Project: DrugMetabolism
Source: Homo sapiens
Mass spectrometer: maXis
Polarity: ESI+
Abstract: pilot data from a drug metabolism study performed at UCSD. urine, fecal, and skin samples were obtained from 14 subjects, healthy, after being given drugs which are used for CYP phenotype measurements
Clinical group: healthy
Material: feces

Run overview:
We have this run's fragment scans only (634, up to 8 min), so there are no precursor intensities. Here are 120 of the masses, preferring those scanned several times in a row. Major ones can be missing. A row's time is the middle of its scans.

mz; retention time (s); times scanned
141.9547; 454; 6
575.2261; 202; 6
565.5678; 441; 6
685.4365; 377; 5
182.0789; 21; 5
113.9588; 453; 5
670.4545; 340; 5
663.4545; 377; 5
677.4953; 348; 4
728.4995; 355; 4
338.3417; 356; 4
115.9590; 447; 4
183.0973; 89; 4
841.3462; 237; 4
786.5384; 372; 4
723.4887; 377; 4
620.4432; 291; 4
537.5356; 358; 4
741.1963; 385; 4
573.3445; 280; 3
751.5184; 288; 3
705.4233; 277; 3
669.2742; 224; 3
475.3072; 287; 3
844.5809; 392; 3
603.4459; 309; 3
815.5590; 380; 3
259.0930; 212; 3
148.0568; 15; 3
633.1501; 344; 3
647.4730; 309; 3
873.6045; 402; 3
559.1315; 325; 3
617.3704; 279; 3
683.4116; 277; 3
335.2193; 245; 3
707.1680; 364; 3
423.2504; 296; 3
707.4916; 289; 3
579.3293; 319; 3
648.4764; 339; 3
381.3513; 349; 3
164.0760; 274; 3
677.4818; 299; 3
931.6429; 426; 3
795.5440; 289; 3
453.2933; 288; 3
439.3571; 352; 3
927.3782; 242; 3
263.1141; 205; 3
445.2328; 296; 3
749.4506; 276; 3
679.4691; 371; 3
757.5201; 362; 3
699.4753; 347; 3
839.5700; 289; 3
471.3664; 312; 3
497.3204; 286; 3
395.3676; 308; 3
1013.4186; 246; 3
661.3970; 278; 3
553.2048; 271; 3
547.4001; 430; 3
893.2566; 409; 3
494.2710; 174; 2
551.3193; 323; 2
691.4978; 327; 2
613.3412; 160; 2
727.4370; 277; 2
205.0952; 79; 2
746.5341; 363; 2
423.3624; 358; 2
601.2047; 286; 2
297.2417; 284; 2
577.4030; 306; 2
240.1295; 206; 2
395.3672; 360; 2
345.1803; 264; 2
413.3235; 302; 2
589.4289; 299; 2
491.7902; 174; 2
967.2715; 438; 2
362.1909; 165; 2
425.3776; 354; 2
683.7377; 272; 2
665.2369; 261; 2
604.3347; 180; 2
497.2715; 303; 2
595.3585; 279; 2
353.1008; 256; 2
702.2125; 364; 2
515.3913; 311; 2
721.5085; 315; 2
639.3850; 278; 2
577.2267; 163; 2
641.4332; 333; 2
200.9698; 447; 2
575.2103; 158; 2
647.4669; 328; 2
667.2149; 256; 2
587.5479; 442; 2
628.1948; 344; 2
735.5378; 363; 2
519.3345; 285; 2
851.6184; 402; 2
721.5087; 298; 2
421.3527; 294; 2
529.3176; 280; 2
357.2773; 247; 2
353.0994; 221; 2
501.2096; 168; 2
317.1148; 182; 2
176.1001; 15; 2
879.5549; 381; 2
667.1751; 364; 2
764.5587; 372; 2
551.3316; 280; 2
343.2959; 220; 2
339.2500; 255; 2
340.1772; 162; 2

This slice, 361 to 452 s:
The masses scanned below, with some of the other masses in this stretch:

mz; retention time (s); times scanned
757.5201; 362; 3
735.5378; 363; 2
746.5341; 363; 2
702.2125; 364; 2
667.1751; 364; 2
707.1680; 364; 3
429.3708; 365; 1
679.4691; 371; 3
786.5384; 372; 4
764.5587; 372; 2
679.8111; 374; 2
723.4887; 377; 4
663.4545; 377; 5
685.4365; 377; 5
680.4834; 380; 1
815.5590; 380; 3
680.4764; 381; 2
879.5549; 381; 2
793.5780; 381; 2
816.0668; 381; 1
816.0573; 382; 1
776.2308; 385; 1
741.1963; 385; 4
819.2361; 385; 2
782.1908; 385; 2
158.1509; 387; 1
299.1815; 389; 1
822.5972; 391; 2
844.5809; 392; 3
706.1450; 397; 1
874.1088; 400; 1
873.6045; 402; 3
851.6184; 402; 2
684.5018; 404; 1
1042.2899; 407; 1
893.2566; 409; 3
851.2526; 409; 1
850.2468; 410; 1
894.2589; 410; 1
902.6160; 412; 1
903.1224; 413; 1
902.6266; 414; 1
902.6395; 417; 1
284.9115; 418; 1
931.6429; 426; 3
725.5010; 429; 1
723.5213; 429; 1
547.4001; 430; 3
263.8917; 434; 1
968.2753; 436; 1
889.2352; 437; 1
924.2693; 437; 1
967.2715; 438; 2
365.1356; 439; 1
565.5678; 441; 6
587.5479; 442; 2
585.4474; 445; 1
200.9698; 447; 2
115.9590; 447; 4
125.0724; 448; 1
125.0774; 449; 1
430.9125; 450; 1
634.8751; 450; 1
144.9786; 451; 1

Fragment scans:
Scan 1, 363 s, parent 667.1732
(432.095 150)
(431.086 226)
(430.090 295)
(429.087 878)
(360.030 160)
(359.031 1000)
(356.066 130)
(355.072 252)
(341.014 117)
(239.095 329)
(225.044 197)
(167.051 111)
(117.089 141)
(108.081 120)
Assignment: Likely siloxane background ion. A better scan would help confirm this. Confidence 0.91.

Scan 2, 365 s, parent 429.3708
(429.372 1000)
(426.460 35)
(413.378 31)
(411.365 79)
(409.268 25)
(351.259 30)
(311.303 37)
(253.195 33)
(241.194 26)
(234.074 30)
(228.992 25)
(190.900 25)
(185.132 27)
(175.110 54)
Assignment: Ion formula C29H49O2+; adduct and structure open. A better scan would help confirm this.

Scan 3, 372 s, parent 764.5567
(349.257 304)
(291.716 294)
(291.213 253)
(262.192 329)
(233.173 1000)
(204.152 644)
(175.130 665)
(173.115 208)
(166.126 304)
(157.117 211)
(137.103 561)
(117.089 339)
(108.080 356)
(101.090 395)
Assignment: Tentative composition C42H79NNaO9+. Another ion of the same compound would help confirm this.

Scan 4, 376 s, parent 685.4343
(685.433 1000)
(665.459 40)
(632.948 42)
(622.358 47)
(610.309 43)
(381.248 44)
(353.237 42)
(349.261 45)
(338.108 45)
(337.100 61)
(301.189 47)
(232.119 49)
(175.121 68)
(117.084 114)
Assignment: Tentative composition C42H63NaO4P+. Another ion of the same compound would help confirm this.

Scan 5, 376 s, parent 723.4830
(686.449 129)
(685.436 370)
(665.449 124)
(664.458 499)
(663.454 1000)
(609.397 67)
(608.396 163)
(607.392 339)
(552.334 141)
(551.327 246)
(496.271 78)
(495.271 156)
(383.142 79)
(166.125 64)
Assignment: Mass differences fit C2H4O2 to 663.454.

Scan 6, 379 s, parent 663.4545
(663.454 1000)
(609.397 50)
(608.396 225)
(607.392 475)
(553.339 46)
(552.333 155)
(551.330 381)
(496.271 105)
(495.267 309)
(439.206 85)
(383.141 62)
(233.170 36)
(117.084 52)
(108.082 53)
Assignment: Neutral formula C42H63O4P ([M+H]+); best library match Tris(2,4-di-tert-butylphenyl)phosphate, SMILES CC(C)(C)c1ccc(OP(=O)(Oc2ccc(C(C)(C)C)cc2C(C)(C)C)Oc2ccc(C(C)(C)C)cc2C(C)(C)C)c(C(C)(C)C)c1. Belongs to Organic acids and derivatives > Organic phosphoric acids and derivatives.
Peak formulas, by exact mass:
  663.454 C42H64O4P+ (precursor)
  607.392 C38H56O4P+ loss of C4H8
  551.330 C34H48O4P+ loss of C8H16
  495.267 C30H40O4P+ loss of C12H24
  439.206 C26H32O4P+
  383.141 C22H24O4P+

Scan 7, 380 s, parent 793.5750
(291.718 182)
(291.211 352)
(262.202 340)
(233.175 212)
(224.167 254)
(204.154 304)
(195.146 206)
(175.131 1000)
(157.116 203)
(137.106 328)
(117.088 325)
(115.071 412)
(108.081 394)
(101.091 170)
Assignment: Tentative composition C46H82O8P+. Another ion of the same compound would help confirm this. Much of the strong signal is not assigned to this ion.

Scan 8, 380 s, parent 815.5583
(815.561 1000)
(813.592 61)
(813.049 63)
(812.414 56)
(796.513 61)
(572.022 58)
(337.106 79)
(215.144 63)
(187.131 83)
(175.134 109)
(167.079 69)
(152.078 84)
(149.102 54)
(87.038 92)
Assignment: Tentative composition C46H81NaO8P+. Another ion of the same compound would help confirm this.

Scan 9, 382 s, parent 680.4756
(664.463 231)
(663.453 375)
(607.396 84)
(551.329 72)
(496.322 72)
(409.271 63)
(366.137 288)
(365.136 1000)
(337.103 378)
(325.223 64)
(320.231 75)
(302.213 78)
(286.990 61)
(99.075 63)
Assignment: Comes out with scan 6, and the two masses fit one molecule, C42H63O4P, as [M+H]+ there and [M+NH4]+ here. The ion is then C42H67NO4P+.

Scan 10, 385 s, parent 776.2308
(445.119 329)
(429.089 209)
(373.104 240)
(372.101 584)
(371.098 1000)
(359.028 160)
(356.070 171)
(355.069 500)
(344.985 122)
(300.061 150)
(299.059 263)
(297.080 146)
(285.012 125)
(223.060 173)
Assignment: Likely siloxane background ion. A better scan would help confirm this. Confidence 0.93.

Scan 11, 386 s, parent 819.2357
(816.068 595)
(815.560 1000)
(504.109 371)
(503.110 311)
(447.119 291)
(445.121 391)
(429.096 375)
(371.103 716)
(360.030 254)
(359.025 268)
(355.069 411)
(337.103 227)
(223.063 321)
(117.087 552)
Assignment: Likely siloxane background ion. A better scan would help confirm this. Confidence 0.93.

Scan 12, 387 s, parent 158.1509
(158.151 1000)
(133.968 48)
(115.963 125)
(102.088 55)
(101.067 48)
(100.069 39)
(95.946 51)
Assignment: Likely inorganic or metal-containing ion. A better scan would help confirm this. Confidence 0.73.

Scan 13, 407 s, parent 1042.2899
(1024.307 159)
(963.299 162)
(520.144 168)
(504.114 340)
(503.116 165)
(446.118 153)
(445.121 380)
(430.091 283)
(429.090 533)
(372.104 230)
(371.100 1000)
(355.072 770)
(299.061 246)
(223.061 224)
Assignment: Likely siloxane background ion. A better scan would help confirm this. Confidence 0.93.

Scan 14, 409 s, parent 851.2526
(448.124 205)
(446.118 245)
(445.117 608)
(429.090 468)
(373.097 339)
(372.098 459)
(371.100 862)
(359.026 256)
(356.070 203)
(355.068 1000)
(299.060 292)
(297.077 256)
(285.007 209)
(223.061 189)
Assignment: Likely siloxane background ion. Confidence 0.95.

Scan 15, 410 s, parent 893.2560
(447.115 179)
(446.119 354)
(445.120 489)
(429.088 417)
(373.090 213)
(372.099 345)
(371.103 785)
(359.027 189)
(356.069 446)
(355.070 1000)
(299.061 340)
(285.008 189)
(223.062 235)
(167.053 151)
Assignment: Likely siloxane background ion. A better scan would help confirm this. Confidence 0.93.

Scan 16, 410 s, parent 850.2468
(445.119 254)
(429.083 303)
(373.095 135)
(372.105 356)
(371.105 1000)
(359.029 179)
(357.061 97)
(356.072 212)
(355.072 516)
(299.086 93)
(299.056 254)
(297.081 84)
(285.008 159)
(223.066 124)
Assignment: Likely siloxane background ion. A better scan would help confirm this. Confidence 0.93.

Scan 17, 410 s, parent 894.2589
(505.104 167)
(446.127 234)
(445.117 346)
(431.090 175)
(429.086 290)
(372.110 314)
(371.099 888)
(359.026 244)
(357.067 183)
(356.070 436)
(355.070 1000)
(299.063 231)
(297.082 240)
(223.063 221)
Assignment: Likely siloxane background ion. Confidence 0.95.

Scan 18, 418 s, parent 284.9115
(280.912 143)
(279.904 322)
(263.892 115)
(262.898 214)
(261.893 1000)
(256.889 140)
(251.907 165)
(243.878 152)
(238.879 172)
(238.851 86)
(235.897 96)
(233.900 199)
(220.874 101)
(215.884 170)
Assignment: Likely inorganic or metal-containing ion. Confidence 0.80.

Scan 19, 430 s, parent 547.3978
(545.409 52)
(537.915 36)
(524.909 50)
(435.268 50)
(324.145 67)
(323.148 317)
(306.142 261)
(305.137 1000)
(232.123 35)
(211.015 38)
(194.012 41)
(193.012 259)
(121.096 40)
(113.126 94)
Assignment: C33H55O6+; most likely C33H54O6 as [M+H]+. No structure assigned. Confidence 0.94. Class: Benzene and substituted derivatives.
Peak formulas, by exact mass:
  435.268 C25H39O6+ loss of C8H16
  323.148 C17H23O6+
  305.137 C17H21O5+
  193.012 C9H5O5+

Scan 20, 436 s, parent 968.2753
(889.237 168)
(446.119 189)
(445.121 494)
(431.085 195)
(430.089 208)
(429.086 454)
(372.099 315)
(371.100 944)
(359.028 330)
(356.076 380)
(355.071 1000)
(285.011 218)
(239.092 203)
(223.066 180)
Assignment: Likely siloxane background ion. A better scan would help confirm this. Confidence 0.93.

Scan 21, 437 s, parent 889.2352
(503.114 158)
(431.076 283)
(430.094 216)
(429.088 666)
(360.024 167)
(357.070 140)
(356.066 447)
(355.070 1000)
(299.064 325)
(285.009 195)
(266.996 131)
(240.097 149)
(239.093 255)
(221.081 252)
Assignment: Likely siloxane background ion. A better scan would help confirm this. Confidence 0.93.

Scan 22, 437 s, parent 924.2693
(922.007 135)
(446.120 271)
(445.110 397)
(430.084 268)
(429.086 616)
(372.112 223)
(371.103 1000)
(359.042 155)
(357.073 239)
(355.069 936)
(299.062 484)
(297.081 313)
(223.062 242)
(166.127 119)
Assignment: Likely siloxane background ion. A better scan would help confirm this. Confidence 0.93.

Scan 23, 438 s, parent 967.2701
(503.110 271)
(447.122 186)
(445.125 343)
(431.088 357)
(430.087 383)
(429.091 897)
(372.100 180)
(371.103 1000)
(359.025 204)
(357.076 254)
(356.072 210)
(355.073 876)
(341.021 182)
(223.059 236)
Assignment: Likely siloxane background ion. A better scan would help confirm this. Confidence 0.93.

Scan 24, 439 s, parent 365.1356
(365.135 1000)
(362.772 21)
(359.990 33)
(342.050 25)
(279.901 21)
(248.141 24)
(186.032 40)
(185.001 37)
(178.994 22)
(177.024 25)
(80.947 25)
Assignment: Tentative composition C20H22NaO5+. Another ion of the same compound would help confirm this.

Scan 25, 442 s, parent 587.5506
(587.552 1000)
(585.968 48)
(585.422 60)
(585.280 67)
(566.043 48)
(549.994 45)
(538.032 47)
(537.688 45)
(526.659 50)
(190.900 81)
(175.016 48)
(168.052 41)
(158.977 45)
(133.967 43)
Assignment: Ion formula C36H72N2NaO2+; adduct and structure open. Another ion of the same compound would help confirm this.

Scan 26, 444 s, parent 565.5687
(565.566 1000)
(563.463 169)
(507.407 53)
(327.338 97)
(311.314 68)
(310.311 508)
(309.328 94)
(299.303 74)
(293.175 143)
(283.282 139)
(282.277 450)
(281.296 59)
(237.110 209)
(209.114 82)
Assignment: Likely N-[2-(hexadecanoylamino)ethyl]octadecanamide, CCCCCCCCCCCCCCCCCC(=O)NCCNC(=O)CCCCCCCCCCCCCCC or a close isomer (C36H72N2O2, [M+H]+). Confidence 0.77. Class: Fatty Acyls.
Peak formulas, by exact mass:
  565.566 C36H73N2O2+ (precursor)
  327.338 C20H43N2O+
  310.311 C20H40NO+
  309.328 C20H41N2+
  299.303 C18H39N2O+
  282.277 C18H36NO+
  281.296 C18H37N2+

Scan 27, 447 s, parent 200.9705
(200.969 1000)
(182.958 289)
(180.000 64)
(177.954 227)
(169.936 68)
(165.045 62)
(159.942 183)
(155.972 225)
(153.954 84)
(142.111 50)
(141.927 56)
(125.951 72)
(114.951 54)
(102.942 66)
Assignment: Likely inorganic or metal-containing ion. A better scan would help confirm this. Confidence 0.77.

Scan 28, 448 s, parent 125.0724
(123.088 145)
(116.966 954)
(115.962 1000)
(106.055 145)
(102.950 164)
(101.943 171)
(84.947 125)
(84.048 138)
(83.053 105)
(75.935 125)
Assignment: Likely inorganic or metal-containing ion. A better scan would help confirm this. Confidence 0.56.

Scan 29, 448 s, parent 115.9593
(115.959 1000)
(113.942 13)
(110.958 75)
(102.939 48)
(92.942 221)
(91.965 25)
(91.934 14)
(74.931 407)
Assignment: Likely inorganic or metal-containing ion. Confidence 0.80.

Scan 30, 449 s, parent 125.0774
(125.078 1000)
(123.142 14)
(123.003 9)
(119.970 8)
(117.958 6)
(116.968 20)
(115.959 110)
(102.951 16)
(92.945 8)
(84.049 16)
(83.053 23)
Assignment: Likely inorganic or metal-containing ion. Confidence 0.80.

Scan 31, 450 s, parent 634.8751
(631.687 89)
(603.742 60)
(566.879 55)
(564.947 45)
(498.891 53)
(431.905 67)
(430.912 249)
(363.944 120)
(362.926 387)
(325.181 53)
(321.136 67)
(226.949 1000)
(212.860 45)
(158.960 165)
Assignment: Likely salt cluster ion. Confidence 0.80.

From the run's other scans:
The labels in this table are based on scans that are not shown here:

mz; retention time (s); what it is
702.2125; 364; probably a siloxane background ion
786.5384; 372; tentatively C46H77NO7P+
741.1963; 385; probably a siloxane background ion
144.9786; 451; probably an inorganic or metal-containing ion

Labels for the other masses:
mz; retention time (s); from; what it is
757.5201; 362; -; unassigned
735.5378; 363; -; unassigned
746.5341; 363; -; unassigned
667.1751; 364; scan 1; probably a siloxane background ion
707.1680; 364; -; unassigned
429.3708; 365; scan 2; probably C29H49O2+
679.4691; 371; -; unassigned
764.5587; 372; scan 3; tentatively C42H79NNaO9+
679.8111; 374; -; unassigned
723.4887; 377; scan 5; unassigned
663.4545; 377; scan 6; putatively Tris(2,4-di-tert-butylphenyl)phosphate, C42H63O4P [M+H]+, usually a lab contaminant
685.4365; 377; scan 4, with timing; probably [M+Na]+ of the molecule that gives 663.4545 (putatively Tris(2,4-di-tert-butylphenyl)phosphate), usually a lab contaminant
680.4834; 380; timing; probably [M+NH4]+ of the molecule that gives 663.4545 (putatively Tris(2,4-di-tert-butylphenyl)phosphate), usually a lab contaminant
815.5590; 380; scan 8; tentatively C46H81NaO8P+
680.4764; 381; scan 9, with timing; probably [M+NH4]+ of the molecule that gives 663.4545 (putatively Tris(2,4-di-tert-butylphenyl)phosphate), usually a lab contaminant
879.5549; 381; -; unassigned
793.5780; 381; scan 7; tentatively C46H82O8P+ (the spectrum may be mixed)
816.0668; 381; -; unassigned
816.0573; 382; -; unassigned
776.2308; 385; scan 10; probably a siloxane background ion
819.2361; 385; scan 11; probably a siloxane background ion
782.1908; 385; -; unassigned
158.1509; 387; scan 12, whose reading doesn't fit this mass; unassigned
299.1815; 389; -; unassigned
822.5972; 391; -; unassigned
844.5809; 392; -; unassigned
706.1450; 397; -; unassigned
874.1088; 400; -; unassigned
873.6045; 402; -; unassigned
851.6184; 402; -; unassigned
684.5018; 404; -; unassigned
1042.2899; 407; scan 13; probably a siloxane background ion
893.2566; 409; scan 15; probably a siloxane background ion
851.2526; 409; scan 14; probably a siloxane background ion
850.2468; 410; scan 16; probably a siloxane background ion
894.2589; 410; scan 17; probably a siloxane background ion
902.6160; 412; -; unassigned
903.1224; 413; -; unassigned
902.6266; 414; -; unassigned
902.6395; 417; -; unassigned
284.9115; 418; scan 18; probably an inorganic or metal-containing ion
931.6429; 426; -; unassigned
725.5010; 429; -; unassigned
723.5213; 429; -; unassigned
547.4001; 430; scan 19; probably C33H54O6 [M+H]+
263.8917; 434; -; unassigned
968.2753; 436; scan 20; probably a siloxane background ion
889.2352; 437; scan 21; probably a siloxane background ion
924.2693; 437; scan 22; probably a siloxane background ion
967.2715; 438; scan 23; probably a siloxane background ion
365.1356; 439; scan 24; tentatively C20H22NaO5+
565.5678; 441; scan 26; likely N-[2-(hexadecanoylamino)ethyl]octadecanamide or an isomer, C36H72N2O2 [M+H]+, usually a lab contaminant
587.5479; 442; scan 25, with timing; probably [M+Na]+ of the molecule that gives 565.5678 (likely N-[2-(hexadecanoylamino)ethyl]octadecanamide or an isomer), usually a lab contaminant
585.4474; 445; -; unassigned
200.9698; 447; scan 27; probably an inorganic or metal-containing ion
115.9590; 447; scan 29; probably an inorganic or metal-containing ion
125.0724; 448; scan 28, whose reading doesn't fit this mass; unassigned
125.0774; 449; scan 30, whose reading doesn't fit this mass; unassigned
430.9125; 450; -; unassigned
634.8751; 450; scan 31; probably a salt cluster ion

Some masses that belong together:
- At 377 s, 4 masses probably come from one molecule, putatively Tris(2,4-di-tert-butylphenyl)phosphate (C42H63O4P), usually a lab contaminant: 663.4545 [M+H]+, 685.4365 [M+Na]+, 680.4764 [M+NH4]+ and 680.4834 [M+NH4]+.
- At 441 s, 2 masses probably come from one molecule, likely N-[2-(hexadecanoylamino)ethyl]octadecanamide or an isomer (C36H72N2O2), usually a lab contaminant: 565.5678 [M+H]+ and 587.5479 [M+Na]+.